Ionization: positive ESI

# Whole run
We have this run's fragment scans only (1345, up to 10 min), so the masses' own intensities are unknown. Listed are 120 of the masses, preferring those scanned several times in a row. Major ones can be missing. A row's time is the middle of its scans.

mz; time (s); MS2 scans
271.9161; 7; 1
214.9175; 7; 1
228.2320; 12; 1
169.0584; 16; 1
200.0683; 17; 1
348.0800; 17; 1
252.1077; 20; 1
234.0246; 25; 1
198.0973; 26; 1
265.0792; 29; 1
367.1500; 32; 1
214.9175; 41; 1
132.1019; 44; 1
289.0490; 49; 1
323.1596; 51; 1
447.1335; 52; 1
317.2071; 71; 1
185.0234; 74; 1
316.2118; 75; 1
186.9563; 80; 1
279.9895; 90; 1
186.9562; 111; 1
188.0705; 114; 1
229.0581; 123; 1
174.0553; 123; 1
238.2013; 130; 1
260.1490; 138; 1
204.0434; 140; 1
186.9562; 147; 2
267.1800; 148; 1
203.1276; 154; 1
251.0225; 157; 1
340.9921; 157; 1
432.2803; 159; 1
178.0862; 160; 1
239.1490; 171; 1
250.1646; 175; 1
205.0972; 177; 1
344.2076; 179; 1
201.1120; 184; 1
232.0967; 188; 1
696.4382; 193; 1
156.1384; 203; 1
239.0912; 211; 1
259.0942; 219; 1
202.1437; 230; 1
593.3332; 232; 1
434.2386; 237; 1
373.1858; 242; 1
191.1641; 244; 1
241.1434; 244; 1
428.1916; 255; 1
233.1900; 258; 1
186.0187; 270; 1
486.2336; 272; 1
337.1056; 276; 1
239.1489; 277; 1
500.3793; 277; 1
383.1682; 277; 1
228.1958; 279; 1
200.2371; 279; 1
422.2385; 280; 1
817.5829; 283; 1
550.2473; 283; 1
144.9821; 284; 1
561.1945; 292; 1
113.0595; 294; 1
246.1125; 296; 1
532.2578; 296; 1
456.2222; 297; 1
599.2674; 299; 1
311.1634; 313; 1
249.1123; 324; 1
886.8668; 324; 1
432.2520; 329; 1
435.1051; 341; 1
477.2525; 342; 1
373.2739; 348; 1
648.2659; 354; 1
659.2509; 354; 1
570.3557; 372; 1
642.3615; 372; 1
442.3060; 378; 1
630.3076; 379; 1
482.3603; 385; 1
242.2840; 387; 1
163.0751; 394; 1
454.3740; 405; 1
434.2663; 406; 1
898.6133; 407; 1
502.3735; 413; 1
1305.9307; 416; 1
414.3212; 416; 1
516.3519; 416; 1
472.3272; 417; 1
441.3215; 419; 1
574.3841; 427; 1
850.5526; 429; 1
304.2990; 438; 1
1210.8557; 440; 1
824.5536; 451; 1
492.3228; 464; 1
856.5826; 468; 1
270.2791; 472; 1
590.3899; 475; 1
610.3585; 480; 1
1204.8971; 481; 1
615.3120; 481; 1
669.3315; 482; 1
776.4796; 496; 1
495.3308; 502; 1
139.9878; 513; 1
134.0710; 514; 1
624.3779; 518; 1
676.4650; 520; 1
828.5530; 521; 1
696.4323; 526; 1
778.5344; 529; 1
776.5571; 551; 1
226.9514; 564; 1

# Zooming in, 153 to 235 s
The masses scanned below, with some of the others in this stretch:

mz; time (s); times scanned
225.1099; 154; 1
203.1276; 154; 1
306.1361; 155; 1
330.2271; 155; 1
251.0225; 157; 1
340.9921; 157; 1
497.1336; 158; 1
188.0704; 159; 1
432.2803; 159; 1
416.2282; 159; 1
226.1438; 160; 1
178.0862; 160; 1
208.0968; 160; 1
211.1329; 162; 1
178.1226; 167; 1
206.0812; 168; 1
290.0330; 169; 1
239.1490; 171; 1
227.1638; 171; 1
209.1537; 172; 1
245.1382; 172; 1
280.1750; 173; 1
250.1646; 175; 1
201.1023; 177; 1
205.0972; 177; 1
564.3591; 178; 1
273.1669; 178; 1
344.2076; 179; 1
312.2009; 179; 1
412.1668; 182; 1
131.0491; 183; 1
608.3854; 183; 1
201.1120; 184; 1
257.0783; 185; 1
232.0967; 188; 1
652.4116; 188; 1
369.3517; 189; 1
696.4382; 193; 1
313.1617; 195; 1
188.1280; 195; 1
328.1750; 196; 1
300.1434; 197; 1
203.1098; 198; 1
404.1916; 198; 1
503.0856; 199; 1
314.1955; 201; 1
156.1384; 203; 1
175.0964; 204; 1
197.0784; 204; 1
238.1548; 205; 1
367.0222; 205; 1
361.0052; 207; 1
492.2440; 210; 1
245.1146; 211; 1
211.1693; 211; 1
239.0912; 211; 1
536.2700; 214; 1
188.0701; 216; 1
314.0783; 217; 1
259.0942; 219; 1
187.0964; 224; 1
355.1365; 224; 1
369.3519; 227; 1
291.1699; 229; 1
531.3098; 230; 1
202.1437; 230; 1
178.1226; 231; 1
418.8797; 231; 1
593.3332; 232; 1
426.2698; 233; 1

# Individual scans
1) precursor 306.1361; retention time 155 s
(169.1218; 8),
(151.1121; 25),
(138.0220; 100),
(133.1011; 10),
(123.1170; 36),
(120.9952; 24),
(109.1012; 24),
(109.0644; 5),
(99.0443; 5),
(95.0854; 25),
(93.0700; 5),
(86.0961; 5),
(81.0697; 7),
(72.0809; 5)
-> The ion is C13H24NO5S+. (p = 0.97).
Peaks: 169.1218 = C10H17O2+; 151.1121 = C10H15O+; 138.0220 = C3H8NO3S+; 133.1011 = C10H13+; 123.1170 = C9H15+; 120.9952 = C3H5O3S+; 109.1012 = C8H13+; 109.0644 = C7H9O+; 99.0443 = C5H7O2+; 95.0854 = C7H11+; 93.0700 = C7H9+; 86.0961 = C5H12N+; 81.0697 = C6H9+; 72.0809 = C4H10N+

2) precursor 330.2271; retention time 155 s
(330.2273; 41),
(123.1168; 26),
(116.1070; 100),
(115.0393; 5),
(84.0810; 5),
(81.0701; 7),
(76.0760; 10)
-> Likely formula C17H31NO5 ([M+H]+, ion C17H32NO5+). (p = 0.97). Likely class: Fatty Acyls.
Possible structures for C17H31NO5 [M+H]+ (probability): 0.09 COCCN1C(C)(C)CC(OC(=O)CCCC(=O)O)CC1(C)C (in silico); 0.06 COCCN1C(C)(C)CC(OC(=O)CCC(=O)OC)CC1(C)C (in silico); 0.85 none of these
Peaks: 330.2273 = C17H32NO5+ (precursor); 123.1168 = C9H15+; 116.1070 = C6H14NO+; 115.0393 = C5H7O3+; 84.0810 = C5H10N+; 81.0701 = C6H9+; 76.0760 = C3H10NO+

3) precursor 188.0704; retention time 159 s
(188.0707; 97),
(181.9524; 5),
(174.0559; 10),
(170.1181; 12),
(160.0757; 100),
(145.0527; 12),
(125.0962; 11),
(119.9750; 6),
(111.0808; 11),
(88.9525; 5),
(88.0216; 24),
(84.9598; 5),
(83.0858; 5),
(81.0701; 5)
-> The ion is C11H10NO2+. (p = 0.99).
Peaks: 188.0707 = C11H10NO2+ (precursor); 174.0559 = C10H8NO2+ (loss of CH2); 160.0757 = C10H10NO+ (loss of CO); 145.0527 = C9H7NO+•

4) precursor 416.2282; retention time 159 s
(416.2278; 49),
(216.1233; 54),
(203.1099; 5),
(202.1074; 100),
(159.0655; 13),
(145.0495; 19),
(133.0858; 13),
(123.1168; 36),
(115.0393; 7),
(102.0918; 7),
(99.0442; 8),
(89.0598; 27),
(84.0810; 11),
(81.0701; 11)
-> Likely formula C20H33NO8 ([M+H]+, ion C20H34NO8+). (p = 0.96).
Peaks: 416.2278 = C20H34NO8+ (precursor); 216.1233 = C10H18NO4+; 202.1074 = C9H16NO4+; 159.0655 = C7H11O4+; 145.0495 = C6H9O4+; 133.0858 = C6H13O3+; 123.1168 = C9H15+; 115.0393 = C5H7O3+; 102.0918 = C5H12NO+; 99.0442 = C5H7O2+; 89.0598 = C4H9O2+; 84.0810 = C5H10N+; 81.0701 = C6H9+

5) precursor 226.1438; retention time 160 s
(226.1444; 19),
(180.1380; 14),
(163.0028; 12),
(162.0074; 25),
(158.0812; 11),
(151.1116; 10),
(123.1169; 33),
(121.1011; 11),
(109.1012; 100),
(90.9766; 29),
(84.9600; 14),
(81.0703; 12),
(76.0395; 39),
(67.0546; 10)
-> Likely formula C12H19NO3 ([M+H]+, ion C12H20NO3+). (p = 0.72).
Peaks: 226.1444 = C12H20NO3+ (precursor); 180.1380 = C11H18NO+ (loss of CH2O2); 158.0812 = C7H12NO3+ (loss of C5H8); 151.1116 = C10H15O+ (loss of C2H5NO2); 123.1169 = C9H15+; 121.1011 = C9H13+; 109.1012 = C8H13+; 81.0703 = C6H9+; 76.0395 = C2H6NO2+; 67.0546 = C5H7+

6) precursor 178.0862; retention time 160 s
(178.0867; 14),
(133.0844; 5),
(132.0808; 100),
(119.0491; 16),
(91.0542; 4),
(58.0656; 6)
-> Likely formula C10H11NO2 ([M+H]+, ion C10H12NO2+). (p = 0.95).
Possible structures for C10H11NO2 [M+H]+ (probability): 0.12 1,2,3,4-Tetrahydroisoquinoline-3-carboxylic acid, O=C(O)C1Cc2ccccc2CN1; 0.03 O=C(O)C1NCCc2ccccc21; 0.85 none of these
Peaks: 178.0867 = C10H12NO2+ (precursor); 132.0808 = C9H10N+ (loss of CH2O2); 119.0491 = C8H7O+ (loss of C2H5NO); 91.0542 = C7H7+ (loss of C3H5NO2); 58.0656 = C3H8N+

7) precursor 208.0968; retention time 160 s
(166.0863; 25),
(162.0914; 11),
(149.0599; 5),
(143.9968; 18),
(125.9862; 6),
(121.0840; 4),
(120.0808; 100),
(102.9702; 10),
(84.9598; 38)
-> Best structure, with high confidence: N-acetylphenylalanine, CC(=O)NC(Cc1ccccc1)C(=O)O (C11H13NO3, [M+H]+). (p = 0.93). Likely class: Carboxylic acids and derivatives.
Possible structures for C11H13NO3 [M+H]+ (probability): 0.93 N-acetylphenylalanine, CC(=O)NC(Cc1ccccc1)C(=O)O; 0.07 none of these
Peaks: 166.0863 = C9H12NO2+ (loss of C2H2O); 162.0914 = C10H12NO+ (loss of CH2O2); 149.0599 = C9H9O2+ (piece *C(Cc1ccccc1)C(=O)O); 120.0808 = C8H10N+ phenylalanine immonium

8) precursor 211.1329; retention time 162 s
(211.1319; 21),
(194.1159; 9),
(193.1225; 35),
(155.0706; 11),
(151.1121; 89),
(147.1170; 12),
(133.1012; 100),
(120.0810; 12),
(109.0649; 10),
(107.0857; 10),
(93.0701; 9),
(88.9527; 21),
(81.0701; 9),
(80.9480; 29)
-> Level 3: C12H18O3 | [M+H]+ | Jasmonic acid or isomer | CCC=CCC1C(=O)CCC1CC(=O)O.
Peaks: 211.1319 = C12H19O3+ (precursor); 193.1225 = C12H17O2+ (loss of H2O); 155.0706 = C8H11O3+ (loss of C4H8); 151.1121 = C10H15O+ (loss of C2H4O2); 147.1170 = C11H15+ (loss of CH2O2 + H2O); 133.1012 = C10H13+ (loss of C2H6O3); 109.0649 = C7H9O+; 107.0857 = C8H11+; 93.0701 = C7H9+; 81.0701 = C6H9+

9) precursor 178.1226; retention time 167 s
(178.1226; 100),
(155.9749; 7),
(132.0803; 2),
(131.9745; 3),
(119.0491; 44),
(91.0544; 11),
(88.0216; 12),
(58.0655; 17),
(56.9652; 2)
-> The ion is C11H16NO+. (p = 1.00).
Possible structures for C11H16NO [M]+ (probability): 0.23 trimethyl(phenacyl)azanium, C[N+](C)(C)CC(=O)c1ccccc1; 0.18 (3-formylphenyl)methyl-trimethylazanium, C[N+](C)(C)Cc1cccc(C=O)c1; 0.17 (2-formylphenyl)methyl-trimethylazanium, C[N+](C)(C)Cc1ccccc1C=O; 0.04 (4-formylphenyl)methyl-trimethylazanium, C[N+](C)(C)Cc1ccc(C=O)cc1; 0.38 none of these
Peaks: 178.1226 = C11H16NO+ (precursor); 132.0803 = C9H10N+ (loss of C2H6O); 119.0491 = C8H7O+ (loss of C3H9N); 91.0544 = C7H7+ (loss of C4H9NO); 58.0655 = C3H8N+

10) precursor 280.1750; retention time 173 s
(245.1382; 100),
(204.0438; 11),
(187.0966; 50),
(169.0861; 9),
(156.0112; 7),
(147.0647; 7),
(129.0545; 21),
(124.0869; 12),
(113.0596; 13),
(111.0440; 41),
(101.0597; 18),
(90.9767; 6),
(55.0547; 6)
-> Tentatively bis(2-hydroxypropyl) hexanedioate, CC(O)COC(=O)CCCCC(=O)OCC(C)O or a related isomer (C12H22O6, [M+NH4]+). (p = 0.51). Likely class: Fatty Acyls.
Possible structures for C12H22O6 [M+NH4]+ (probability): 0.39 bis(2-hydroxypropyl) hexanedioate, CC(O)COC(=O)CCCCC(=O)OCC(C)O; 0.07 bis(1-hydroxypropan-2-yl) hexanedioate, CC(CO)OC(=O)CCCCC(=O)OC(C)CO; 0.04 bis(3-hydroxypropyl) hexanedioate, O=C(CCCCC(=O)OCCCO)OCCCO; 0.50 none of these
Peaks: 245.1382 = C12H21O5+ (loss of H2O + NH3); 187.0966 = C9H15O4+; 169.0861 = C9H13O3+; 147.0647 = C6H11O4+; 129.0545 = C6H9O3+; 113.0596 = C6H9O2+; 111.0440 = C6H7O2+; 101.0597 = C5H9O2+; 55.0547 = C4H7+

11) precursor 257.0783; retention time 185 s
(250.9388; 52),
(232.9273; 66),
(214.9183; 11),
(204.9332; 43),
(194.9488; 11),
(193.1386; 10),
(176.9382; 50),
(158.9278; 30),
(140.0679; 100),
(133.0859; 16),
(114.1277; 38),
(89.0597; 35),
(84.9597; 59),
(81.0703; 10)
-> By mass alone: 133.0859 C6H13O3+, 89.0597 C4H9O2+, 81.0703 C6H9+. No formula scored well. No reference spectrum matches.

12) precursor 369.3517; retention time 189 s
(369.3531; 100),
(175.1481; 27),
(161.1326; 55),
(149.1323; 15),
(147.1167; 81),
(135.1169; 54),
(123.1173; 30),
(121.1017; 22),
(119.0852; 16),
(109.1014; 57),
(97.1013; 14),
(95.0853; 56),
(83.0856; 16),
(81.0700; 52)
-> The ion is C27H45+. (p = 1.00). Likely class: Steroids and steroid derivatives.
Peaks: 369.3531 = C27H45+ (precursor); 175.1481 = C13H19+; 161.1326 = C12H17+; 149.1323 = C11H17+; 147.1167 = C11H15+; 135.1169 = C10H15+; 123.1173 = C9H15+; 121.1017 = C9H13+; 119.0852 = C9H11+; 109.1014 = C8H13+; 97.1013 = C7H13+; 95.0853 = C7H11+; 83.0856 = C6H11+; 81.0700 = C6H9+

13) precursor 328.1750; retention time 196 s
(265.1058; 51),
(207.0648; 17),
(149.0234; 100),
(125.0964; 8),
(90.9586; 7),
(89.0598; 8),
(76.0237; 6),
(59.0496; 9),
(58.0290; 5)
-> Best ion formula, uncertain: C16H26NO6+. (p = 0.71).
Peaks: 149.0234 = C8H5O3+; 125.0964 = C8H13O+; 89.0598 = C4H9O2+; 59.0496 = C3H7O+; 58.0290 = C2H4NO+

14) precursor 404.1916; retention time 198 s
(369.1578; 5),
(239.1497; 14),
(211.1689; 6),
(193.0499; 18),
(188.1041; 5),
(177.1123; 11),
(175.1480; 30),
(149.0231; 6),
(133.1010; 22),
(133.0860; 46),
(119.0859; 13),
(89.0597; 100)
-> Best ion formula, uncertain: C18H30NO9+. (p = 0.76).
Peaks: 239.1497 = C10H23O6+; 211.1689 = C13H23O2+; 193.0499 = C10H9O4+; 177.1123 = C8H17O4+; 175.1480 = C13H19+; 149.0231 = C8H5O3+; 133.1010 = C10H13+; 133.0860 = C6H13O3+; 119.0859 = C9H11+; 89.0597 = C4H9O2+

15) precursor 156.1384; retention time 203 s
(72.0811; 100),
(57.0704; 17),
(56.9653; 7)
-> Likely formula C9H17NO ([M+H]+, ion C9H18NO+). (p = 0.70).
Peaks: 72.0811 = C4H10N+ (loss of C5H8O); 57.0704 = C4H9+ (loss of C5H9NO)

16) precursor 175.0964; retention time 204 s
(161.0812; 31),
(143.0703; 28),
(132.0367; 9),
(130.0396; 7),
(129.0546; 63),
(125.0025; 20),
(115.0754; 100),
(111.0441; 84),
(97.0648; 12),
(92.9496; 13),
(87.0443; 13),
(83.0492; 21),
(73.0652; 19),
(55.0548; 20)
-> Likely Dimethyl adipate, COC(=O)CCCCC(=O)OC (C8H14O4, [M+H]+). (p = 0.76). Likely class: Fatty Acyls.
Possible structures for C8H14O4 [M+H]+ (probability): 0.76 Dimethyl adipate, COC(=O)CCCCC(=O)OC; 0.24 none of these
Peaks: 161.0812 = C7H13O4+ (loss of CH2); 143.0703 = C7H11O3+ (loss of CH4O); 129.0546 = C6H9O3+ (loss of C2H6O); 115.0754 = C6H11O2+ (piece *CCCCC(=O)OC); 111.0441 = C6H7O2+; 97.0648 = C6H9O+ (loss of C2H6O3); 87.0443 = C4H7O2+ (piece *CCC(=O)OC); 83.0492 = C5H7O+ (loss of C3H8O3); 73.0652 = C4H9O+; 55.0548 = C4H7+

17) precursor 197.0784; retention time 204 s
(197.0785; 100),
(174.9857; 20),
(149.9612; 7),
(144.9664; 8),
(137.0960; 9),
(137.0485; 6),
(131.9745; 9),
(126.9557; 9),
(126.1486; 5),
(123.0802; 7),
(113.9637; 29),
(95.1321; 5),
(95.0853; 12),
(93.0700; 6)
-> Elutes with scan 16, and together they fit one molecule, C8H14O4, as [M+H]+ there and [M+Na]+ here. The ion is then C8H14NaO4+.

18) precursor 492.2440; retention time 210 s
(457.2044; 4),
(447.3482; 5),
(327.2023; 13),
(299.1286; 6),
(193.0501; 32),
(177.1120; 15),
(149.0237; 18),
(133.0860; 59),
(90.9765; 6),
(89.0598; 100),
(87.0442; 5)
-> Likely formula C22H34O11 ([M+NH4]+, ion C22H38NO11+). (p = 0.96). Likely class: Benzene and substituted derivatives.
Possible structures for C22H34O11 [M+NH4]+ (probability): 0.13 O=C(O)c1ccccc1C(=O)OCCOCCOCCOCCOCCOCCOCCO (in silico); 0.87 none of these
Peaks: 327.2023 = C14H31O8+; 193.0501 = C10H9O4+; 177.1120 = C8H17O4+; 149.0237 = C8H5O3+; 133.0860 = C6H13O3+; 89.0598 = C4H9O2+; 87.0442 = C4H7O2+

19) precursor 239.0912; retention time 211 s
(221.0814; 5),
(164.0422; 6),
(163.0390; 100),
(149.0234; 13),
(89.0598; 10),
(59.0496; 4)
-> Tentatively 2-O-(3-hydroxypropyl) 1-O-methyl benzene-1,2-dicarboxylate, COC(=O)c1ccccc1C(=O)OCCCO or a related isomer (C12H14O5, [M+H]+). (p = 0.60).
Peaks: 221.0814 = C12H13O4+ (loss of H2O); 163.0390 = C9H7O3+ (loss of C3H8O2); 149.0234 = C8H5O3+ (loss of C4H10O2); 89.0598 = C4H9O2+; 59.0496 = C3H7O+

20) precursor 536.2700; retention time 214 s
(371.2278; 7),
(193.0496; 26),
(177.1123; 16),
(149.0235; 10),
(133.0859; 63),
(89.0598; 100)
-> Likely formula C24H38O12 ([M+NH4]+, ion C24H42NO12+). (p = 0.99).
Possible structures for C24H38O12 [M+NH4]+ (probability): 0.16 O=C(O)c1ccccc1C(=O)OCCOCCOCCOCCOCCOCCOCCOCCO (in silico); 0.03 O=C(OCCOCCOCCOCCO)c1ccccc1C(=O)OCCOCCOCCOCCO; 0.81 none of these
Peaks: 371.2278 = C16H35O9+; 193.0496 = C10H9O4+; 177.1123 = C8H17O4+; 149.0235 = C8H5O3+; 133.0859 = C6H13O3+; 89.0598 = C4H9O2+

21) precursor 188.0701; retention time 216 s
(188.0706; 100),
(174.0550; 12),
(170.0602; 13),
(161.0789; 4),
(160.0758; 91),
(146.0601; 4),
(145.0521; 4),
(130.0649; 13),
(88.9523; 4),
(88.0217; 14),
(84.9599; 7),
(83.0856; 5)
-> The ion is C11H10NO2+. (p = 0.99).
Peaks: 188.0706 = C11H10NO2+ (precursor); 174.0550 = C10H8NO2+ (loss of CH2); 170.0602 = C11H8NO+ (loss of H2O); 160.0758 = C10H10NO+ (loss of CO); 146.0601 = C9H8NO+ (loss of C2H2O); 130.0649 = C9H8N+ (loss of C2H2O2)

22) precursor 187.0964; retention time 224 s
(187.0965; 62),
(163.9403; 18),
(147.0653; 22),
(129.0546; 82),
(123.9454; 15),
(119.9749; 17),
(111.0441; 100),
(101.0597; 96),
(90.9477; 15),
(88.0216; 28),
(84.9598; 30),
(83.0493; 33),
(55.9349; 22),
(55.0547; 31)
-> The ion is C9H15O4+. (p = 0.99).
Possible structures for C9H14O4 [M+H]+ (probability): 0.15 2-methyl-1,4-dioxecane-5,10-dione, CC1COC(=O)CCCCC(=O)O1; 0.04 2-ethyl-1,3-dioxonane-4,9-dione, CCC1OC(=O)CCCCC(=O)O1; 0.04 CC1(C)OC(=O)CCCCC(=O)O1 (in silico); 0.77 none of these
Peaks: 187.0965 = C9H15O4+ (precursor); 147.0653 = C6H11O4+ (loss of C3H4); 129.0546 = C6H9O3+ (loss of C3H6O); 111.0441 = C6H7O2+ (loss of C3H8O2); 101.0597 = C5H9O2+ (loss of C4H6O2); 83.0493 = C5H7O+; 55.0547 = C4H7+

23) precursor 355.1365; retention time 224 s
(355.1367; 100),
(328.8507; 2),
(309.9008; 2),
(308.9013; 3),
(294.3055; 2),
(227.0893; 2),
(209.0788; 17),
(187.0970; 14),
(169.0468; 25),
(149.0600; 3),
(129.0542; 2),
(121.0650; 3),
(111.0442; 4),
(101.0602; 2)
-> Likely formula C15H24O8 ([M+Na]+, ion C15H24NaO8+). (p = 0.97).
Possible structures for C15H24O8 [M+Na]+ (probability): 0.50 6-[2-(5-carboxypentanoyloxy)propoxy]-6-oxohexanoic acid, CC(COC(=O)CCCCC(=O)O)OC(=O)CCCCC(=O)O; 0.08 6-[3-(5-carboxypentanoyloxy)propoxy]-6-oxohexanoic acid, O=C(O)CCCCC(=O)OCCCOC(=O)CCCCC(=O)O; 0.04 6-[1-(5-carboxypentanoyloxy)propoxy]-6-oxohexanoic acid, CCC(OC(=O)CCCCC(=O)O)OC(=O)CCCCC(=O)O; 0.38 none of these
Peaks: 355.1367 = C15H24NaO8+ (precursor); 227.0893 = C9H16NaO5+; 209.0788 = C9H14NaO4+; 187.0970 = C9H15O4+; 169.0468 = C6H10NaO4+; 149.0600 = C9H9O2+; 129.0542 = C6H9O3+; 121.0650 = C8H9O+; 111.0442 = C6H7O2+; 101.0602 = C5H9O2+

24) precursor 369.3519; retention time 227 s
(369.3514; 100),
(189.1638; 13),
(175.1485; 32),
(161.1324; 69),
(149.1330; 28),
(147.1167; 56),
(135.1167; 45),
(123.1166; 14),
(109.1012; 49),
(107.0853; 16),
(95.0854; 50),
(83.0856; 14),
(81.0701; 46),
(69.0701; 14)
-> The ion is C27H45+. (p = 1.00).
Peaks: 369.3514 = C27H45+ (precursor); 189.1638 = C14H21+; 175.1485 = C13H19+; 161.1324 = C12H17+; 149.1330 = C11H17+; 147.1167 = C11H15+; 135.1167 = C10H15+; 123.1166 = C9H15+; 109.1012 = C8H13+; 107.0853 = C8H11+; 95.0854 = C7H11+; 83.0856 = C6H11+; 81.0701 = C6H9+; 69.0701 = C5H9+

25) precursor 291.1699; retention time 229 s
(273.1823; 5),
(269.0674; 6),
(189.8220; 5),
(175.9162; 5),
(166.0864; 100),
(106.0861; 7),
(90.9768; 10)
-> By mass alone: 106.0861 C4H12NO2+. Tentative formulas, best first: C16H23N2O3+ 0.29. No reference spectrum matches.

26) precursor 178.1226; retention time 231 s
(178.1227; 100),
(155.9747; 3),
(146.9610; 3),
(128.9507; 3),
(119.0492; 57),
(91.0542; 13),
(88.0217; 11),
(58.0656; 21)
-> The ion is C11H16NO+. (p = 1.00).
Possible structures for C11H16NO [M]+ (probability): 0.34 (3-formylphenyl)methyl-trimethylazanium, C[N+](C)(C)Cc1cccc(C=O)c1; 0.27 (2-formylphenyl)methyl-trimethylazanium, C[N+](C)(C)Cc1ccccc1C=O; 0.16 trimethyl(phenacyl)azanium, C[N+](C)(C)CC(=O)c1ccccc1; 0.04 (4-formylphenyl)methyl-trimethylazanium, C[N+](C)(C)Cc1ccc(C=O)cc1; 0.19 none of these
Peaks: 178.1227 = C11H16NO+ (precursor); 119.0492 = C8H7O+ (loss of C3H9N); 91.0542 = C7H7+ (loss of C4H9NO); 58.0656 = C3H8N+

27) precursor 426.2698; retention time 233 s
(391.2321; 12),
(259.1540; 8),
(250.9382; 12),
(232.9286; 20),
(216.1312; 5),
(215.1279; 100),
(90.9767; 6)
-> Mass differences fit H2O + NH3 to 391.2321. Tentative formulas, best first: C19H40NO9+ 0.26. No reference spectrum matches.

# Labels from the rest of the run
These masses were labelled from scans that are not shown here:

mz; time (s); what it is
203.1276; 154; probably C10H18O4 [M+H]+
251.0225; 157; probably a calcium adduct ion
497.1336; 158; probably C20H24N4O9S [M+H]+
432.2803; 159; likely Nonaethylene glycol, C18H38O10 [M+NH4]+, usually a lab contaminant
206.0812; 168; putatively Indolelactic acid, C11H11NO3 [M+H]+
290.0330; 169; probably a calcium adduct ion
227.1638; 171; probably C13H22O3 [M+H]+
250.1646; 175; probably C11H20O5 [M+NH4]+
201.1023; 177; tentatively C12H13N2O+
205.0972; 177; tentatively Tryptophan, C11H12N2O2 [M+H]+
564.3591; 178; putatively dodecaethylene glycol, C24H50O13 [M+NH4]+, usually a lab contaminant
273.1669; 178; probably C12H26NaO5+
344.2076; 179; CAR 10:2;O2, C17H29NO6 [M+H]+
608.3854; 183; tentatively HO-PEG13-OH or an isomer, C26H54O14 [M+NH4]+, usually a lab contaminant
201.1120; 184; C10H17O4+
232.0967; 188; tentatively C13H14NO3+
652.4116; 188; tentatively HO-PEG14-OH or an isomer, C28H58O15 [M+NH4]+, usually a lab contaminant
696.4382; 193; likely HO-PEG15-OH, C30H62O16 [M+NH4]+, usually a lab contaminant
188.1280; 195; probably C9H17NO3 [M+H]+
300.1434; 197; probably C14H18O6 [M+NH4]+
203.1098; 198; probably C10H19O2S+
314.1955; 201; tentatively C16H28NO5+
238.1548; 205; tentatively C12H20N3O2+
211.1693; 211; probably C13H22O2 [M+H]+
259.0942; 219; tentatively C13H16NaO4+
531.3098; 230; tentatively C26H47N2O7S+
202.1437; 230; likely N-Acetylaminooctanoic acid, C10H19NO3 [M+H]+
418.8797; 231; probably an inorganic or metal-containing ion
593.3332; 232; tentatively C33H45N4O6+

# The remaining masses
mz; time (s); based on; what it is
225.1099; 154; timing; probably [M+Na]+ of the molecule that gives 203.1276 (C10H18O4)
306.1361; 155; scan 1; C13H24NO5S+
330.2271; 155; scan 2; probably C17H31NO5 [M+H]+
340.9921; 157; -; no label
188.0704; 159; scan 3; C11H10NO2+
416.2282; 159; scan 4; probably C20H33NO8 [M+H]+
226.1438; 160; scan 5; probably C12H19NO3 [M+H]+
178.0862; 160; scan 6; probably C10H11NO2 [M+H]+
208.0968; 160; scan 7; N-acetylphenylalanine, C11H13NO3 [M+H]+
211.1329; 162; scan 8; tentatively Jasmonic acid or an isomer, C12H18O3 [M+H]+
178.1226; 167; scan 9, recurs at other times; C11H16NO+ (perhaps background, or a peak's tail)
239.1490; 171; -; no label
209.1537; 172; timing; probably [M+H-H2O]+ of the molecule that gives 227.1638 (C13H22O3)
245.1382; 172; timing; probably [M+H-H2O]+ of the molecule that gives 280.1750 (tentatively bis(2-hydroxypropyl) hexanedioate or an isomer), usually a lab contaminant
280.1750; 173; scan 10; tentatively bis(2-hydroxypropyl) hexanedioate or an isomer, C12H22O6 [M+NH4]+, usually a lab contaminant
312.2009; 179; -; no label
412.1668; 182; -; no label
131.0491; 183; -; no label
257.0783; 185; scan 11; no label
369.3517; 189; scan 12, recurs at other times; C27H45+ (perhaps background, or a peak's tail)
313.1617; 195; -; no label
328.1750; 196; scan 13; tentatively C16H26NO6+
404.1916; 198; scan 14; tentatively C18H30NO9+
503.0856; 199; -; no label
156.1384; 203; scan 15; probably C9H17NO [M+H]+
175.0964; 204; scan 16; likely Dimethyl adipate, C8H14O4 [M+H]+, usually a lab contaminant
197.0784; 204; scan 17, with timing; probably [M+Na]+ of the molecule that gives 175.0964 (likely Dimethyl adipate), usually a lab contaminant
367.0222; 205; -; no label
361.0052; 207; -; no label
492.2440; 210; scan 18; probably C22H34O11 [M+NH4]+
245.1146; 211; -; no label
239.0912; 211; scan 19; tentatively 2-O-(3-hydroxypropyl) 1-O-methyl benzene-1,2-dicarboxylate or an isomer, C12H14O5 [M+H]+
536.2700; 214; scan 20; probably C24H38O12 [M+NH4]+
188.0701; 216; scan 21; C11H10NO2+
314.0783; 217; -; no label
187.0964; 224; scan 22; C9H15O4+
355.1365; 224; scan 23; probably C15H24O8 [M+Na]+
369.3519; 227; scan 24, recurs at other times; C27H45+ (perhaps background, or a peak's tail)
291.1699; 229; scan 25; no label
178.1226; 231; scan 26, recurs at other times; C11H16NO+ (perhaps background, or a peak's tail)
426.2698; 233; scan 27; no label

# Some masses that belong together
- At 154 s, 2 masses probably come from one molecule, C10H18O4: 203.1276 [M+H]+ and 225.1099 [M+Na]+.
- At 171 s, 2 masses probably come from one molecule, C13H22O3: 227.1638 [M+H]+ and 209.1537 [M+H-H2O]+.
- At 173 s, 2 masses probably come from one molecule, tentatively bis(2-hydroxypropyl) hexanedioate or an isomer (C12H22O6), usually a lab contaminant: 280.1750 [M+NH4]+ and 245.1382 [M+H-H2O]+.
- At 204 s, 2 masses probably come from one molecule, likely Dimethyl adipate (C8H14O4), usually a lab contaminant: 175.0964 [M+H]+ and 197.0784 [M+Na]+.